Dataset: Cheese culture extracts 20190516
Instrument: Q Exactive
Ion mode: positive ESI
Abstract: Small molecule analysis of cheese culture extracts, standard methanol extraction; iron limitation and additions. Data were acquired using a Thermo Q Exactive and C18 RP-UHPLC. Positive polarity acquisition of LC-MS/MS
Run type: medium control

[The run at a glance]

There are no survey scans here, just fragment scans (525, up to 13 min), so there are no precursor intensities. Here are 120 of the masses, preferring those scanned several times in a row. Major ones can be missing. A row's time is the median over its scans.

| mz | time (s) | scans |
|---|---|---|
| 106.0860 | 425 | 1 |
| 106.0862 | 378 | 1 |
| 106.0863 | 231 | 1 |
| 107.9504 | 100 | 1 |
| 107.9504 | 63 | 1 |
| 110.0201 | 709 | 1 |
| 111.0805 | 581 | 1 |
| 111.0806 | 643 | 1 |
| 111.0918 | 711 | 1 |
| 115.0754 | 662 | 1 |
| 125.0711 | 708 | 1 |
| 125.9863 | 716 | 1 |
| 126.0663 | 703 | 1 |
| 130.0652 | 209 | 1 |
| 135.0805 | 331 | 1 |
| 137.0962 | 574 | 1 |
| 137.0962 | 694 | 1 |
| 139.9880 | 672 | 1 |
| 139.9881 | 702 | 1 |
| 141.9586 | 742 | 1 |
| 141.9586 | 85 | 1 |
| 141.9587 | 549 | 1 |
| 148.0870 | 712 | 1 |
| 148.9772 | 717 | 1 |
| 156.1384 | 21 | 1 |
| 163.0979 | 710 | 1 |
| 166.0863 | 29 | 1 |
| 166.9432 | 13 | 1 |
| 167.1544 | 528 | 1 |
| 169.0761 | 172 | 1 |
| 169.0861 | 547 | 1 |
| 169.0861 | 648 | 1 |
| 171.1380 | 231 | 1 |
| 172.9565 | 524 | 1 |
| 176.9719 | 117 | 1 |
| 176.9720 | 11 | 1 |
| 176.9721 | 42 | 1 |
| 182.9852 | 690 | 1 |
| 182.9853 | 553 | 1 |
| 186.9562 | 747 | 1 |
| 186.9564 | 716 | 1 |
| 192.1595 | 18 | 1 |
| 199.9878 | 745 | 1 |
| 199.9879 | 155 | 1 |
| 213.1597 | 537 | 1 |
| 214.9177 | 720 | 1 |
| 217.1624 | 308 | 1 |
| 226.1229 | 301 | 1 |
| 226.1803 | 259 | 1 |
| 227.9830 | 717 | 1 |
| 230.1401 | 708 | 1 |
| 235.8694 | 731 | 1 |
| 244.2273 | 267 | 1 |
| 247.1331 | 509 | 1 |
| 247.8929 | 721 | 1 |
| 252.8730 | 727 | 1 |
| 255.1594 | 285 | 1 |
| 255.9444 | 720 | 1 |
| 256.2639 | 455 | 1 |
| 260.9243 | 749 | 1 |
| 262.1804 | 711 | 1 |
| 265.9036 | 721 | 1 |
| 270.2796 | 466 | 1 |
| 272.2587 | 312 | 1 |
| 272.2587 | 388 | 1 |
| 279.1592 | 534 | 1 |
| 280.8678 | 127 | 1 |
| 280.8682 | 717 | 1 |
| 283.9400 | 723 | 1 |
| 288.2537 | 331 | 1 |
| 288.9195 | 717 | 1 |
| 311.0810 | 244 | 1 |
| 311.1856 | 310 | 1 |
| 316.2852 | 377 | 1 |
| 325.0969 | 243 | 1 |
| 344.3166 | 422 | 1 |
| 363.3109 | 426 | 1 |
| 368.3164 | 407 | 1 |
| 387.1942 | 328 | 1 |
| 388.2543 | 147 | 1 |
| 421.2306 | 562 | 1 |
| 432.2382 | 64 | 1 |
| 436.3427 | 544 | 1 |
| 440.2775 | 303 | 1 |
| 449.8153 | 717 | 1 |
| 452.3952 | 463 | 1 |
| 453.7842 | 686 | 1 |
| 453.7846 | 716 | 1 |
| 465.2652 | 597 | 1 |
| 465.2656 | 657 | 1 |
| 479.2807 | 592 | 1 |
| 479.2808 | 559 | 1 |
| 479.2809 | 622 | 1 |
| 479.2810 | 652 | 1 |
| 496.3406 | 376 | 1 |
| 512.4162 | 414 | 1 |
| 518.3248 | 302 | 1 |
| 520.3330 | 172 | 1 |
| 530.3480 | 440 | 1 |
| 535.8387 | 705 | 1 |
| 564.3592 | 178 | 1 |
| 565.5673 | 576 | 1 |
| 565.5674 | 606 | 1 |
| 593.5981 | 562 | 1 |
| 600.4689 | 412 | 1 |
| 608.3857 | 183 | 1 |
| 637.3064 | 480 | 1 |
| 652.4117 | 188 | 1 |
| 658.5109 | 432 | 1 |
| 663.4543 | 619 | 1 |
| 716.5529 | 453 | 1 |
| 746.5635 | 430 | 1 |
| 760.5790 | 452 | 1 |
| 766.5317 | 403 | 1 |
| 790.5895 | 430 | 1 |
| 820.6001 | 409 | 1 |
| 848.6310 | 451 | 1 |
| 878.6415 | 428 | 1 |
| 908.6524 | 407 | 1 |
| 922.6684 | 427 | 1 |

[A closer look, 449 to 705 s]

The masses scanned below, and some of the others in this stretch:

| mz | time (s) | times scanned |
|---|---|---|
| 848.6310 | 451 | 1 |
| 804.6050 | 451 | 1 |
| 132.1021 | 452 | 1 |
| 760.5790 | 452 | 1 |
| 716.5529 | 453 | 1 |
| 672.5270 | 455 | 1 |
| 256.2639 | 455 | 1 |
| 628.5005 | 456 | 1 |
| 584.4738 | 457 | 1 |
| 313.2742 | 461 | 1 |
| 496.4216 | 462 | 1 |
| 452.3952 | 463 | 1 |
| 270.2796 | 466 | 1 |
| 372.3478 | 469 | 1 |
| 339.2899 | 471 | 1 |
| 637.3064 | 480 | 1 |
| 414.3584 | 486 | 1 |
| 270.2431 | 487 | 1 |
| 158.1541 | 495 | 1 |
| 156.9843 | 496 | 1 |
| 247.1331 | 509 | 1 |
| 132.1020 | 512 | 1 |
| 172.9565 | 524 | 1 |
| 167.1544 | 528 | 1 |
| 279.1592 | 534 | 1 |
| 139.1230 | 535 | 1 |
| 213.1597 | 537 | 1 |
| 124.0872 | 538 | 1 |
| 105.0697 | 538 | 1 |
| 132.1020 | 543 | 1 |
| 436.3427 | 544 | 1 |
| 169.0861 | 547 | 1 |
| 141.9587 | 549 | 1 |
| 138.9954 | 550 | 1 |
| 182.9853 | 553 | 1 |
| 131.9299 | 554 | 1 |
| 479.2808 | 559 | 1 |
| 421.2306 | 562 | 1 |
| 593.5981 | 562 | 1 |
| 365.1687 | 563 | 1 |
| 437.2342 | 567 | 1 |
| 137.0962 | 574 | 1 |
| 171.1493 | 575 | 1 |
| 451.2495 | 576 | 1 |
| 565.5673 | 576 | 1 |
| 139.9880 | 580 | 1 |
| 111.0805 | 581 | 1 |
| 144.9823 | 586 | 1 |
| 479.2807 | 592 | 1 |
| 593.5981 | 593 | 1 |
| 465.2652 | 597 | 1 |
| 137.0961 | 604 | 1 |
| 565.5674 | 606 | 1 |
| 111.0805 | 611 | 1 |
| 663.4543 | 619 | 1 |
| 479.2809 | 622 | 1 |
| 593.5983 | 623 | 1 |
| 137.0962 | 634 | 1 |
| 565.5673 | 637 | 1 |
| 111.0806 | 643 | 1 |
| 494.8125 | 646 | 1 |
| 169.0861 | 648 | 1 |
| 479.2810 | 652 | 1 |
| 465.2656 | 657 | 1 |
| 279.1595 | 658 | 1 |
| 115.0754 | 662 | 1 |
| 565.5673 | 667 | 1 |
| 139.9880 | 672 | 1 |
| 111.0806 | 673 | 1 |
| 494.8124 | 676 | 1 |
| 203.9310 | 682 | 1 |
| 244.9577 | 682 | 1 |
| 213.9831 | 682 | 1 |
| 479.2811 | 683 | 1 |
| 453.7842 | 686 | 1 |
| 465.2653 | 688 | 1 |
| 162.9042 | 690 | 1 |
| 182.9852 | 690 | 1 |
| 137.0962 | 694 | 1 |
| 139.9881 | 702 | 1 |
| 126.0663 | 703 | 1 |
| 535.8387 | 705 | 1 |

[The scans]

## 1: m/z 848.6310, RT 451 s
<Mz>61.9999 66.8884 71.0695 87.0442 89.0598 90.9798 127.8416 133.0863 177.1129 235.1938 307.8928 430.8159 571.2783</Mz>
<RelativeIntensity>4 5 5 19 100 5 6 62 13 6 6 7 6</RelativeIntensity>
Ion C42H90NO15+, likely [M+NH4]+ of C42H86O15; structure open. Estimated probability 0.76. Likely class: Organooxygen compounds.
Possible structures for C42H86O15 [M+NH4]+ (probability):
  CCCCCCCCCCCCCCOCCOCCOCCOCCOCCOCCOCCOCCOCCOCCOCCOCCOCCOCCO: 0.47
  none of these: 0.53
Annotated peaks:
  87.0442 = C4H7O2+
  89.0598 = C4H9O2+
  133.0863 = C6H13O3+
  177.1129 = C8H17O4+

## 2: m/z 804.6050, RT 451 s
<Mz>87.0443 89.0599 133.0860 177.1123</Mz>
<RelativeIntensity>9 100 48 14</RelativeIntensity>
By mass alone: 133.0860 C6H13O3+, 89.0599 C4H9O2+, 87.0443 C4H7O2+.

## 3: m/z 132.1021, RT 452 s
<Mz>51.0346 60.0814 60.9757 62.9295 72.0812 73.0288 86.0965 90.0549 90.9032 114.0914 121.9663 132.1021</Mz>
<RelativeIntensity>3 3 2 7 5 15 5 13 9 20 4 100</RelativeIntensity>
Ion C6H14NO2+, likely [M+H]+ of C6H13NO2; structure open. Estimated probability 0.79.
Annotated peaks:
  60.0814 = C3H10N+ (loss of C3H4O2)
  72.0812 = C4H10N+ (loss of C2H4O2)
  73.0288 = C3H5O2+ (loss of C3H9N)
  86.0965 = C5H12N+ (loss of CH2O2)
  90.0549 = C3H8NO2+ (loss of C3H6)
  114.0914 = C6H12NO+ (loss of H2O)
  132.1021 = precursor

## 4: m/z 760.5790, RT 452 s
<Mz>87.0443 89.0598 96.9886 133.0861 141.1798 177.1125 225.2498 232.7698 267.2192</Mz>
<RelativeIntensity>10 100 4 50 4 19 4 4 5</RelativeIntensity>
[M+NH4]+ of C38H78O13; a weak lead is CCCCCCCCCCCCCCOCCOCCOCCOCCOCCOCCOCCOCCOCCOCCOCCOCCO or something close to it. Estimated probability 0.64. Likely class: Organooxygen compounds.
Annotated peaks:
  87.0443 = C4H7O2+
  89.0598 = C4H9O2+
  133.0861 = C6H13O3+
  177.1125 = C8H17O4+

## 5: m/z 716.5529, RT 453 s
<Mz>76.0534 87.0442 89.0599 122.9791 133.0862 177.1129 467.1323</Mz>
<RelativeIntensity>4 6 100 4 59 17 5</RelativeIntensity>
Ion C36H78NO12+, likely [M+NH4]+ of C36H74O12; structure open. Estimated probability 0.75. Likely class: Organooxygen compounds.
Possible structures for C36H74O12 [M+NH4]+ (probability):
  CCCCCCCCCCCCCCOCCOCCOCCOCCOCCOCCOCCOCCOCCOCCOCCO: 0.46
  none of these: 0.54
Annotated peaks:
  87.0442 = C4H7O2+
  89.0599 = C4H9O2+
  133.0862 = C6H13O3+
  177.1129 = C8H17O4+

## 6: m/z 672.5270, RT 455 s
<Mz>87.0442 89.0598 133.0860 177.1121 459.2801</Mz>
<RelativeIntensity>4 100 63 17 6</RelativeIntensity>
Ion C34H74NO11+, likely [M+NH4]+ of C34H70O11; structure open. Estimated probability 0.91. Likely class: Organooxygen compounds.
Possible structures for C34H70O11 [M+NH4]+ (probability):
  CCCCCCCCCCCCCCOCCOCCOCCOCCOCCOCCOCCOCCOCCOCCO: 0.28
  CCCCCCCCCCCCC(C)OCCOCCOCCOCCOCCOCCOCCOCCOCCOCCO (in silico): 0.05
  none of these: 0.67
Annotated peaks:
  87.0442 = C4H7O2+
  89.0598 = C4H9O2+
  133.0860 = C6H13O3+
  177.1121 = C8H17O4+
  459.2801 = C20H43O11+

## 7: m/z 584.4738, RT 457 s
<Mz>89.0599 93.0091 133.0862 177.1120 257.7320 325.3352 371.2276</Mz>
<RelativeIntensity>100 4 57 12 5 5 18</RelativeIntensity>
[M+NH4]+ of C30H62O9; a weak lead is CCCCCCCCCCCCCCOCCOCCOCCOCCOCCOCCOCCOCCO or something close to it. Estimated probability 0.60. Likely class: Organooxygen compounds.
Annotated peaks:
  89.0599 = C4H9O2+
  133.0862 = C6H13O3+
  177.1120 = C8H17O4+
  371.2276 = C16H35O9+

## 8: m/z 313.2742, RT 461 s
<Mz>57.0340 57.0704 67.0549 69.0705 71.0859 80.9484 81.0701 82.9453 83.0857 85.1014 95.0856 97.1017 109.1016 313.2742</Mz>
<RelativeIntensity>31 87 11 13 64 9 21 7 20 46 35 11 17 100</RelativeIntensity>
Ion formula C19H37O3+; adduct and structure open. Estimated probability 1.00. Likely class: Glycerolipids.
Annotated peaks:
  57.0340 = C3H5O+
  57.0704 = C4H9+
  67.0549 = C5H7+
  69.0705 = C5H9+
  71.0859 = C5H11+
  81.0701 = C6H9+
  83.0857 = C6H11+
  85.1014 = C6H13+
  95.0856 = C7H11+
  97.1017 = C7H13+
  109.1016 = C8H13+
  313.2742 = precursor

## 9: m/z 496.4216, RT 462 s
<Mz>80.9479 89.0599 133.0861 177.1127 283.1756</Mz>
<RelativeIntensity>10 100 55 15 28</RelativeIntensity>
Ion C26H58NO7+, likely [M+NH4]+ of C26H54O7; structure open. Estimated probability 0.91. Likely class: Organooxygen compounds.
Annotated peaks:
  283.1756 = C12H27O7+

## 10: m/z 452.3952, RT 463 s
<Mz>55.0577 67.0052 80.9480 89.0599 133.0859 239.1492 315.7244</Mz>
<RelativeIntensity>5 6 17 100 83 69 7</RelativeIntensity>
Likely CCCCCCCCCCCCCCOCCOCCOCCOCCOCCO or a close isomer (C24H50O6, [M+NH4]+). Estimated probability 0.73. Likely class: Organooxygen compounds.
Annotated peaks:
  239.1492 = C10H23O6+

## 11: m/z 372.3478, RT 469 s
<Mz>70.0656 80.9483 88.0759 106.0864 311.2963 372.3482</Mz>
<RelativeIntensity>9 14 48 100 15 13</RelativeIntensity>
Likely N,N-bis(2-hydroxyethyl)octadecanamide, CCCCCCCCCCCCCCCCCC(=O)N(CCO)CCO or a close isomer (C22H45NO3, [M+H]+). Estimated probability 0.76. Likely class: Fatty Acyls.
Annotated peaks:
  70.0656 = C4H8N+
  88.0759 = C4H10NO+
  106.0864 = C4H12NO2+
  372.3482 = precursor

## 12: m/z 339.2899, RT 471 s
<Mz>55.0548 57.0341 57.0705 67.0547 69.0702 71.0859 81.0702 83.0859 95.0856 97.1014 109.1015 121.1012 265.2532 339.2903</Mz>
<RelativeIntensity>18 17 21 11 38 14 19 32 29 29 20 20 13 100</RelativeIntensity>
Ion C21H39O3+, likely [M+H-H2O]+ of C21H40O4; structure open. Estimated probability 0.96. Likely class: Glycerolipids.
Annotated peaks:
  55.0548 = C4H7+
  57.0341 = C3H5O+
  57.0705 = C4H9+
  67.0547 = C5H7+
  69.0702 = C5H9+
  71.0859 = C5H11+
  81.0702 = C6H9+
  83.0859 = C6H11+
  95.0856 = C7H11+
  97.1014 = C7H13+
  109.1015 = C8H13+
  121.1012 = C9H13+
  265.2532 = C18H33O+ (loss of C3H6O2)
  339.2903 = precursor

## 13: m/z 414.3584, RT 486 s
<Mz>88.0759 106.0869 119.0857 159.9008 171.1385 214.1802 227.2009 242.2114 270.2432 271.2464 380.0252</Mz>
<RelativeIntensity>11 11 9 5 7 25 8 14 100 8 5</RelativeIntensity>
Ion formula C24H48NO4+; adduct and structure open. Estimated probability 0.99. Likely class: Fatty Acyls.
Annotated peaks:
  88.0759 = C4H10NO+
  106.0869 = C4H12NO2+
  119.0857 = C9H11+
  171.1385 = C10H19O2+
  214.1802 = C12H24NO2+
  227.2009 = C14H27O2+ (loss of C10H21NO2)
  242.2114 = C14H28NO2+ (loss of C10H20O2)
  270.2432 = C16H32NO2+ (loss of C8H16O2)

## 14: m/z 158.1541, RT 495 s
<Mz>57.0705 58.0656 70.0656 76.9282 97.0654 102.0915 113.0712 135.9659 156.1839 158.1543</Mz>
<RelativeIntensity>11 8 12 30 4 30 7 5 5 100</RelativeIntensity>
Ion C9H20NO+, likely [M+H]+ of C9H19NO; structure open. Estimated probability 0.93.
Annotated peaks:
  57.0705 = C4H9+ (loss of C5H11NO)
  58.0656 = C3H8N+ (loss of C6H12O)
  70.0656 = C4H8N+ (loss of C5H12O)
  102.0915 = C5H12NO+ (loss of C4H8)
  158.1543 = precursor

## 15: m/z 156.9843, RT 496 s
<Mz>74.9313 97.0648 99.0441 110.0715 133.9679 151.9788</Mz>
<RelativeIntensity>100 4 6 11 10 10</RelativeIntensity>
Likely inorganic or metal-containing ion. Estimated probability 0.80.

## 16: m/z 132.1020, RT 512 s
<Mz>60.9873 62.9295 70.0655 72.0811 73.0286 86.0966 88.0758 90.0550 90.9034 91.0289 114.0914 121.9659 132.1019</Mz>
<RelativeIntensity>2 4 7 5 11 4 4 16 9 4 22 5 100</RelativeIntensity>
Ion C6H14NO2+, likely [M+H]+ of C6H13NO2; structure open. Estimated probability 0.80.
Annotated peaks:
  70.0655 = C4H8N+ (loss of C2H6O2)
  72.0811 = C4H10N+ (loss of C2H4O2)
  73.0286 = C3H5O2+ (loss of C3H9N)
  86.0966 = C5H12N+ (loss of CH2O2)
  88.0758 = C4H10NO+ (loss of C2H4O)
  90.0550 = C3H8NO2+ (loss of C3H6)
  114.0914 = C6H12NO+ (loss of H2O)
  132.1019 = precursor

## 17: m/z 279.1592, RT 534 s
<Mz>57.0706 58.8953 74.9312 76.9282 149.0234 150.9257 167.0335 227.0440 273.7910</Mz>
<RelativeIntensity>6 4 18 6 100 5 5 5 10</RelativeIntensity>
Ion C16H23O4+, likely [M+H]+ of C16H22O4; structure open. Estimated probability 0.95. Likely class: Benzene and substituted derivatives.
Annotated peaks:
  57.0706 = C4H9+
  149.0234 = C8H5O3+ (loss of C8H18O)
  167.0335 = C8H7O4+ (loss of C8H16)

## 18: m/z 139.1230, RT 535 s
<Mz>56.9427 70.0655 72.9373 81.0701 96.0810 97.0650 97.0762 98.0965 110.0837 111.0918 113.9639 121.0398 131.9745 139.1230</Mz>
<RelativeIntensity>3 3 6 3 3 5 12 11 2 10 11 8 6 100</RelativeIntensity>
Ion formula C8H15N2+; adduct and structure open. Estimated probability 0.99.
Annotated peaks:
  70.0655 = C4H8N+ (loss of C4H7N)
  81.0701 = C6H9+ (loss of C2H6N2)
  96.0810 = C6H10N+ (loss of C2H5N)
  97.0762 = C5H9N2+ (loss of C3H6)
  98.0965 = C6H12N+ (loss of C2H3N)
  111.0918 = C6H11N2+ (loss of C2H4)
  139.1230 = precursor

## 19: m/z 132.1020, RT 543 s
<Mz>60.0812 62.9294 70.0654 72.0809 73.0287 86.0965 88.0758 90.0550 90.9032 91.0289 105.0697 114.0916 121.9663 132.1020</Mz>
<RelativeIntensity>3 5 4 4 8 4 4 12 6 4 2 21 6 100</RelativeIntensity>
Ion C6H14NO2+, likely [M+H]+ of C6H13NO2; structure open. Estimated probability 0.79.
Annotated peaks:
  60.0812 = C3H10N+ (loss of C3H4O2)
  70.0654 = C4H8N+ (loss of C2H6O2)
  72.0809 = C4H10N+ (loss of C2H4O2)
  73.0287 = C3H5O2+ (loss of C3H9N)
  86.0965 = C5H12N+ (loss of CH2O2)
  88.0758 = C4H10NO+ (loss of C2H4O)
  90.0550 = C3H8NO2+ (loss of C3H6)
  114.0916 = C6H12NO+ (loss of H2O)
  132.1020 = precursor

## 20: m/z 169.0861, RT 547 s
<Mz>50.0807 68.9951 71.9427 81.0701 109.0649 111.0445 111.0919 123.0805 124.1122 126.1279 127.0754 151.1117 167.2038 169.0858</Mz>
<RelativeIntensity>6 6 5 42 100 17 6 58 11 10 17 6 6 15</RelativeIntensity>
Ion C9H13O3+, likely [M+H]+ of C9H12O3; structure open. Estimated probability 0.76.
Possible structures for C9H12O3 [M+H]+ (probability):
  3-methyl-2-(3-oxobutyl)-2H-furan-5-one, CC(=O)CCC1OC(=O)C=C1C: 0.24
  CC(=O)CCC1=C(C)COC1=O (in silico): 0.08
  3,5-dimethyl-5-(2-oxopropyl)furan-2-one, CC(=O)CC1(C)C=C(C)C(=O)O1: 0.05
  2-(3-oxobutyl)cyclopentane-1,3-dione, CC(=O)CCC1C(=O)CCC1=O: 0.03
  none of these: 0.60
Annotated peaks:
  81.0701 = C6H9+ (loss of C3H4O3)
  109.0649 = C7H9O+ (loss of C2H4O2)
  111.0445 = C6H7O2+ (loss of C3H6O)
  123.0805 = C8H11O+ (loss of CH2O2)
  127.0754 = C7H11O2+ (loss of C2H2O)
  169.0858 = precursor

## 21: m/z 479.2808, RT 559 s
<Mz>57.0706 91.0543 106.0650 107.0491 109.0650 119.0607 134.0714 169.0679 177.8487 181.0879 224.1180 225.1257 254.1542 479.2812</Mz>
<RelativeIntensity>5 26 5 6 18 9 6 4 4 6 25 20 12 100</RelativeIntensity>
Ion formula C31H35N4O+; adduct and structure open. Estimated probability 0.96.
Annotated peaks:
  57.0706 = C4H9+
  91.0543 = C7H7+
  106.0650 = C7H8N+
  107.0491 = C7H7O+
  109.0650 = C7H9O+
  119.0607 = C7H7N2+
  134.0714 = C7H8N3+
  181.0879 = C13H11N+•
  224.1180 = C14H14N3+
  225.1257 = C14H15N3+•
  254.1542 = C17H20NO+
  479.2812 = precursor

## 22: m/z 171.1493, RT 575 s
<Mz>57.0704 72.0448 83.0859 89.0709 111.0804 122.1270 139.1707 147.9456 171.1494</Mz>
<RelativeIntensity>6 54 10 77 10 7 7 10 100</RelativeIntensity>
Ion C9H19N2O+, likely [M+H]+ of C9H18N2O; structure open. Estimated probability 0.88.
Possible structures for C9H18N2O [M+H]+ (probability):
  3-Cyclohexyl-1,1-dimethylurea, CN(C)C(=O)NC1CCCCC1: 0.14
  none of these: 0.86
Annotated peaks:
  57.0704 = C4H9+ (loss of C5H10N2O)
  72.0448 = C3H6NO+ (loss of C6H13N)
  83.0859 = C6H11+ (loss of C3H8N2O)
  89.0709 = C3H9N2O+ (loss of C6H10)
  111.0804 = C7H11O+ (loss of C2H8N2)
  171.1494 = precursor

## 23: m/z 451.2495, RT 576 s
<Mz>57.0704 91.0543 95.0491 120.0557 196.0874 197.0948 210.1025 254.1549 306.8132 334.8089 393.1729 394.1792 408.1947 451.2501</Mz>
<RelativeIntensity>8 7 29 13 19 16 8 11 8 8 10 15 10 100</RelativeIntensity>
By mass alone: 120.0557 C6H6N3+, 95.0491 C6H7O+, 91.0543 C7H7+, 57.0704 C4H9+. Candidate ion formulas, none certain: C29H31N4O+, score 0.39.

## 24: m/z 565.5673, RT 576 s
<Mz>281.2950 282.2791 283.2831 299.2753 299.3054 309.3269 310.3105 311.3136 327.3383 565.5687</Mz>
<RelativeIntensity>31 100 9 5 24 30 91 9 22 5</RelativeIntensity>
Likely N-[2-(hexadecanoylamino)ethyl]octadecanamide, CCCCCCCCCCCCCCCCCC(=O)NCCNC(=O)CCCCCCCCCCCCCCC or a close isomer (C36H72N2O2, [M+H]+). Estimated probability 0.73. Likely class: Fatty Acyls.
Annotated peaks:
  281.2950 = C18H37N2+
  282.2791 = C18H36NO+
  299.3054 = C18H39N2O+
  309.3269 = C20H41N2+
  310.3105 = C20H40NO+
  327.3383 = C20H43N2O+
  565.5687 = precursor

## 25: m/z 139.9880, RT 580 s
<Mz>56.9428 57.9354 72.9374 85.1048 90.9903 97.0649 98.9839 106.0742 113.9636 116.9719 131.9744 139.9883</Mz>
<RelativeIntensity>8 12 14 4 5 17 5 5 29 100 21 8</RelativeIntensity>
Likely inorganic or metal-containing ion. Estimated probability 0.80.

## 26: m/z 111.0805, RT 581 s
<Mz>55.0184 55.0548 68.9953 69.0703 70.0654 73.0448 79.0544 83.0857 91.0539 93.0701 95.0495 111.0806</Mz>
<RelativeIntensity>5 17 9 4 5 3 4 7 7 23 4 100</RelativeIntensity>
Losses from the precursor: H2O to 93.0701, CO to 83.0857, C2H2O to 69.0703, C4H8 to 55.0184. By mass alone: 95.0495 C6H7O+, 93.0701 C7H9+, 83.0857 C6H11+, 79.0544 C6H7+, 70.0654 C4H8N+, 69.0703 C5H9+, 55.0548 C4H7+, 55.0184 C3H3O+.

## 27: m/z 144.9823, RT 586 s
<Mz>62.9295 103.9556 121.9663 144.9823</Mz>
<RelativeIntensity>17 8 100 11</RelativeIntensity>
Likely inorganic or metal-containing ion. Estimated probability 0.80.

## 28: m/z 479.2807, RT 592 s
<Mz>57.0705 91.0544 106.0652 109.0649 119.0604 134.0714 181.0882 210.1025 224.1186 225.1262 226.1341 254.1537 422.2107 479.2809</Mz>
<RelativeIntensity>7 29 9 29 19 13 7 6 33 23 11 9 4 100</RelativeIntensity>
Ion C31H35N4O+, likely [M+H]+ of C31H34N4O; structure open. Estimated probability 0.87.
Annotated peaks:
  57.0705 = C4H9+
  91.0544 = C7H7+
  106.0652 = C7H8N+
  109.0649 = C7H9O+
  119.0604 = C7H7N2+
  134.0714 = C7H8N3+
  181.0882 = C13H11N+•
  210.1025 = C13H12N3+
  224.1186 = C14H14N3+
  225.1262 = C14H15N3+•
  226.1341 = C14H16N3+
  254.1537 = C17H20NO+
  422.2107 = C27H26N4O+•
  479.2809 = precursor

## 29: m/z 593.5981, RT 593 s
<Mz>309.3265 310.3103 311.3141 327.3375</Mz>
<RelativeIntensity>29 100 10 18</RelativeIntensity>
Likely CCCCCCCCCCCCCCCCCC(=O)NCCNC(=O)CCCCCCCCCCCCCCCCC or a close isomer (C38H76N2O2, [M+H]+). Estimated probability 0.75. Likely class: Fatty Acyls.
Annotated peaks:
  309.3265 = C20H41N2+
  310.3103 = C20H40NO+
  327.3375 = C20H43N2O+

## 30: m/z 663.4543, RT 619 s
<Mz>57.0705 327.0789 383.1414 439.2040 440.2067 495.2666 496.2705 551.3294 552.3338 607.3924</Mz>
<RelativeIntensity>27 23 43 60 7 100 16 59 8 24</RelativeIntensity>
Neutral formula C42H63O4P ([M+H]+); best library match Tris(2,4-di-tert-butylphenyl)phosphate, SMILES CC(C)(C)c1ccc(OP(=O)(Oc2ccc(C(C)(C)C)cc2C(C)(C)C)Oc2ccc(C(C)(C)C)cc2C(C)(C)C)c(C(C)(C)C)c1. Compound class: Organic phosphoric acids and derivatives.
Annotated peaks:
  327.0789 = C18H16O4P+
  383.1414 = C22H24O4P+
  439.2040 = C26H32O4P+
  495.2666 = C30H40O4P+ (loss of C12H24)
  551.3294 = C34H48O4P+ (loss of C8H16)
  607.3924 = C38H56O4P+ (loss of C4H8)

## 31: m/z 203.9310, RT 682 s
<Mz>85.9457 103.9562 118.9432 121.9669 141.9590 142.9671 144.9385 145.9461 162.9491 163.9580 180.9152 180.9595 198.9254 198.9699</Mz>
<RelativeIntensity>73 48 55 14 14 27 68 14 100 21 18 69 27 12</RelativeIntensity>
Likely inorganic or metal-containing ion. Estimated probability 0.80.

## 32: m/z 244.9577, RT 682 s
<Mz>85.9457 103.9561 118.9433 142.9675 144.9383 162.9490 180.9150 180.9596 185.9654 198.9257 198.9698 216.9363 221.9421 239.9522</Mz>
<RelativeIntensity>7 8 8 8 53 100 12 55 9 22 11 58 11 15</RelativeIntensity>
Likely inorganic or metal-containing ion. Estimated probability 0.80.

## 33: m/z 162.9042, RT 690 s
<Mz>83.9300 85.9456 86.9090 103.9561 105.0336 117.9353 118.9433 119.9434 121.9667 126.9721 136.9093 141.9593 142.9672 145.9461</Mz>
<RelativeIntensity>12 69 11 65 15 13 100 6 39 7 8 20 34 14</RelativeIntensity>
Likely inorganic or metal-containing ion. Estimated probability 0.65.

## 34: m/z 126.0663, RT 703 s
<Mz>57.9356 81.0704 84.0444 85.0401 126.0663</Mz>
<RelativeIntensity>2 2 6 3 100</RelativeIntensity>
Ion formula C5H8N3O+; adduct and structure open. Estimated probability 1.00.
Annotated peaks:
  84.0444 = C4H6NO+ (loss of CH2N2)
  85.0401 = C3H5N2O+ (loss of C2H3N)
  126.0663 = precursor

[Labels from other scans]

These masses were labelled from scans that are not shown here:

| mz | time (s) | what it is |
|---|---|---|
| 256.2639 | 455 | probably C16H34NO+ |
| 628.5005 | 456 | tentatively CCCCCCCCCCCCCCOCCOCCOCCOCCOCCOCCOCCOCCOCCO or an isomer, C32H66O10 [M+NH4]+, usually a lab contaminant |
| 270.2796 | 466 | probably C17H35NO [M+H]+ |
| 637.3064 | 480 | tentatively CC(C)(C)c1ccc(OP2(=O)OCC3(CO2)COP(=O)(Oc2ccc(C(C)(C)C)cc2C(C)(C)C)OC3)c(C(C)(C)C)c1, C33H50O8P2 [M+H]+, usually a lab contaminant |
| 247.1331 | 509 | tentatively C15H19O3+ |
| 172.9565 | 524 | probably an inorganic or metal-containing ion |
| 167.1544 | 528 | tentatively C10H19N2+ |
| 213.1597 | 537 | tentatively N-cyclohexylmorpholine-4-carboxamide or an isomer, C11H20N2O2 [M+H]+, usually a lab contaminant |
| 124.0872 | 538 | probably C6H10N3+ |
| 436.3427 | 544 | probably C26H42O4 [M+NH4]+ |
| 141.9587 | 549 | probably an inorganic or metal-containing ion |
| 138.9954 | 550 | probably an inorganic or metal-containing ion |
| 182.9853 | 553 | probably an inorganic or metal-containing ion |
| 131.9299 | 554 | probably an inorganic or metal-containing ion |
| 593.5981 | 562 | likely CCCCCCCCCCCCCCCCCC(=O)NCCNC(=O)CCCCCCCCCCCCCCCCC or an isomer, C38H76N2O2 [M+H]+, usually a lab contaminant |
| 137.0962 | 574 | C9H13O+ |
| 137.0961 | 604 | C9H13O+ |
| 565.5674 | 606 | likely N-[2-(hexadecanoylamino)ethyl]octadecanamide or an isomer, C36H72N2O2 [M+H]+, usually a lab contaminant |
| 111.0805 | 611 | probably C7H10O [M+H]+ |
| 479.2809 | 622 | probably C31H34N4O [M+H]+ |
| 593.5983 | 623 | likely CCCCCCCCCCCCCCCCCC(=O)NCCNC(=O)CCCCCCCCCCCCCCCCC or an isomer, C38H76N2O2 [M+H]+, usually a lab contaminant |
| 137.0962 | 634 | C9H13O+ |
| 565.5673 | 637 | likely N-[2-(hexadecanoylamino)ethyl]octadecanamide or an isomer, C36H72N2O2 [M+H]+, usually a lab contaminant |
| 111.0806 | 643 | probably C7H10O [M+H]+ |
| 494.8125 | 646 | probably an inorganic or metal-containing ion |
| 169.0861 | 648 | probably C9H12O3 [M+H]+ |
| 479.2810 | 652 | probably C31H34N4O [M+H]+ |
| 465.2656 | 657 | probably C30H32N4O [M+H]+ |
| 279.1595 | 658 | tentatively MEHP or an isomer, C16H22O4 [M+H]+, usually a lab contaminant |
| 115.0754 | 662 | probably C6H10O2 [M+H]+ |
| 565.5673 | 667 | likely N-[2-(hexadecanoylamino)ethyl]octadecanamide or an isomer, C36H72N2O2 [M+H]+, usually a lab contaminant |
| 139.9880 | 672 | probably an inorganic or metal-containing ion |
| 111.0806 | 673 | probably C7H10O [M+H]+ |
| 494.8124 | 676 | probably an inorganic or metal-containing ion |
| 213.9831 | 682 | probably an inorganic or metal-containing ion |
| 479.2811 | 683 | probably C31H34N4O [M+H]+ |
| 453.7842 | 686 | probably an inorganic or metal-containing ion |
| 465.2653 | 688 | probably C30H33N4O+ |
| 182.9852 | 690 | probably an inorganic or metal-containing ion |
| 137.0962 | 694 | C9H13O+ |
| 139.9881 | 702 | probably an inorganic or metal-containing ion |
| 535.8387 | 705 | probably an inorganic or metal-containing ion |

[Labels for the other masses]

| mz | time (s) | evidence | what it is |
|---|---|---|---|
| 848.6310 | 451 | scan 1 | probably C42H86O15 [M+NH4]+ |
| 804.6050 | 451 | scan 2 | unknown |
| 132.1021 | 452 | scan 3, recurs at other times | probably C6H13NO2 [M+H]+ (perhaps background, or a peak's tail) |
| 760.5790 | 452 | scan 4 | tentatively CCCCCCCCCCCCCCOCCOCCOCCOCCOCCOCCOCCOCCOCCOCCOCCOCCO or an isomer, C38H78O13 [M+NH4]+, usually a lab contaminant |
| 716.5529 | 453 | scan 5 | probably C36H74O12 [M+NH4]+ |
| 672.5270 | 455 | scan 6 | probably C34H70O11 [M+NH4]+ |
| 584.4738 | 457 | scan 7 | tentatively CCCCCCCCCCCCCCOCCOCCOCCOCCOCCOCCOCCOCCO or an isomer, C30H62O9 [M+NH4]+, usually a lab contaminant |
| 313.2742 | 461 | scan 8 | C19H37O3+ |
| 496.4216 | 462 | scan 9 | probably C26H54O7 [M+NH4]+ |
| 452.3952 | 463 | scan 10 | likely CCCCCCCCCCCCCCOCCOCCOCCOCCOCCO or an isomer, C24H50O6 [M+NH4]+, usually a lab contaminant |
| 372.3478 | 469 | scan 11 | likely N,N-bis(2-hydroxyethyl)octadecanamide or an isomer, C22H45NO3 [M+H]+, usually a lab contaminant |
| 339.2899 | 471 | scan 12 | probably C21H40O4 [M+H-H2O]+ |
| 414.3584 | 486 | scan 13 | C24H48NO4+ |
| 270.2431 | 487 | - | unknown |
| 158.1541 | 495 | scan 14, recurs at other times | probably C9H19NO [M+H]+ (perhaps background, or a peak's tail) |
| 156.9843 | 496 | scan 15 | probably an inorganic or metal-containing ion |
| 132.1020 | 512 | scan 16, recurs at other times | probably C6H13NO2 [M+H]+ (perhaps background, or a peak's tail) |
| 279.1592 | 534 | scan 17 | probably C16H22O4 [M+H]+ |
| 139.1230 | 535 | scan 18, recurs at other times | C8H15N2+ (perhaps background, or a peak's tail) |
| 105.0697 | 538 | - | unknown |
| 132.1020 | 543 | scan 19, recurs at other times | probably C6H13NO2 [M+H]+ (perhaps background, or a peak's tail) |
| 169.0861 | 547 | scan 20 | probably C9H12O3 [M+H]+ |
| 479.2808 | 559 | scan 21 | C31H35N4O+ |
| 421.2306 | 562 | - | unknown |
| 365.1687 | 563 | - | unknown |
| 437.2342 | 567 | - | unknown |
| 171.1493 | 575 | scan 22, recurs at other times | probably C9H18N2O [M+H]+ (perhaps background, or a peak's tail) |
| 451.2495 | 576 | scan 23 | unknown |
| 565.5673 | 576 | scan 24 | likely N-[2-(hexadecanoylamino)ethyl]octadecanamide or an isomer, C36H72N2O2 [M+H]+, usually a lab contaminant |
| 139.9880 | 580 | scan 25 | probably an inorganic or metal-containing ion |
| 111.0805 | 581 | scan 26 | unknown |
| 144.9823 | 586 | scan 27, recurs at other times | probably an inorganic or metal-containing ion (perhaps background, or a peak's tail) |
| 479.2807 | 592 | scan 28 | probably C31H34N4O [M+H]+ |
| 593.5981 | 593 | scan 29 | likely CCCCCCCCCCCCCCCCCC(=O)NCCNC(=O)CCCCCCCCCCCCCCCCC or an isomer, C38H76N2O2 [M+H]+, usually a lab contaminant |
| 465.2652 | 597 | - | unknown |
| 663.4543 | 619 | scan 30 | putatively Tris(2,4-di-tert-butylphenyl)phosphate, C42H63O4P [M+H]+, usually a lab contaminant |
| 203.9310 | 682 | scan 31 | probably an inorganic or metal-containing ion |
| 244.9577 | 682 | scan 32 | probably an inorganic or metal-containing ion |
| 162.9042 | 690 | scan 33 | probably an inorganic or metal-containing ion |
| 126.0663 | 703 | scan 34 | C5H8N3O+ |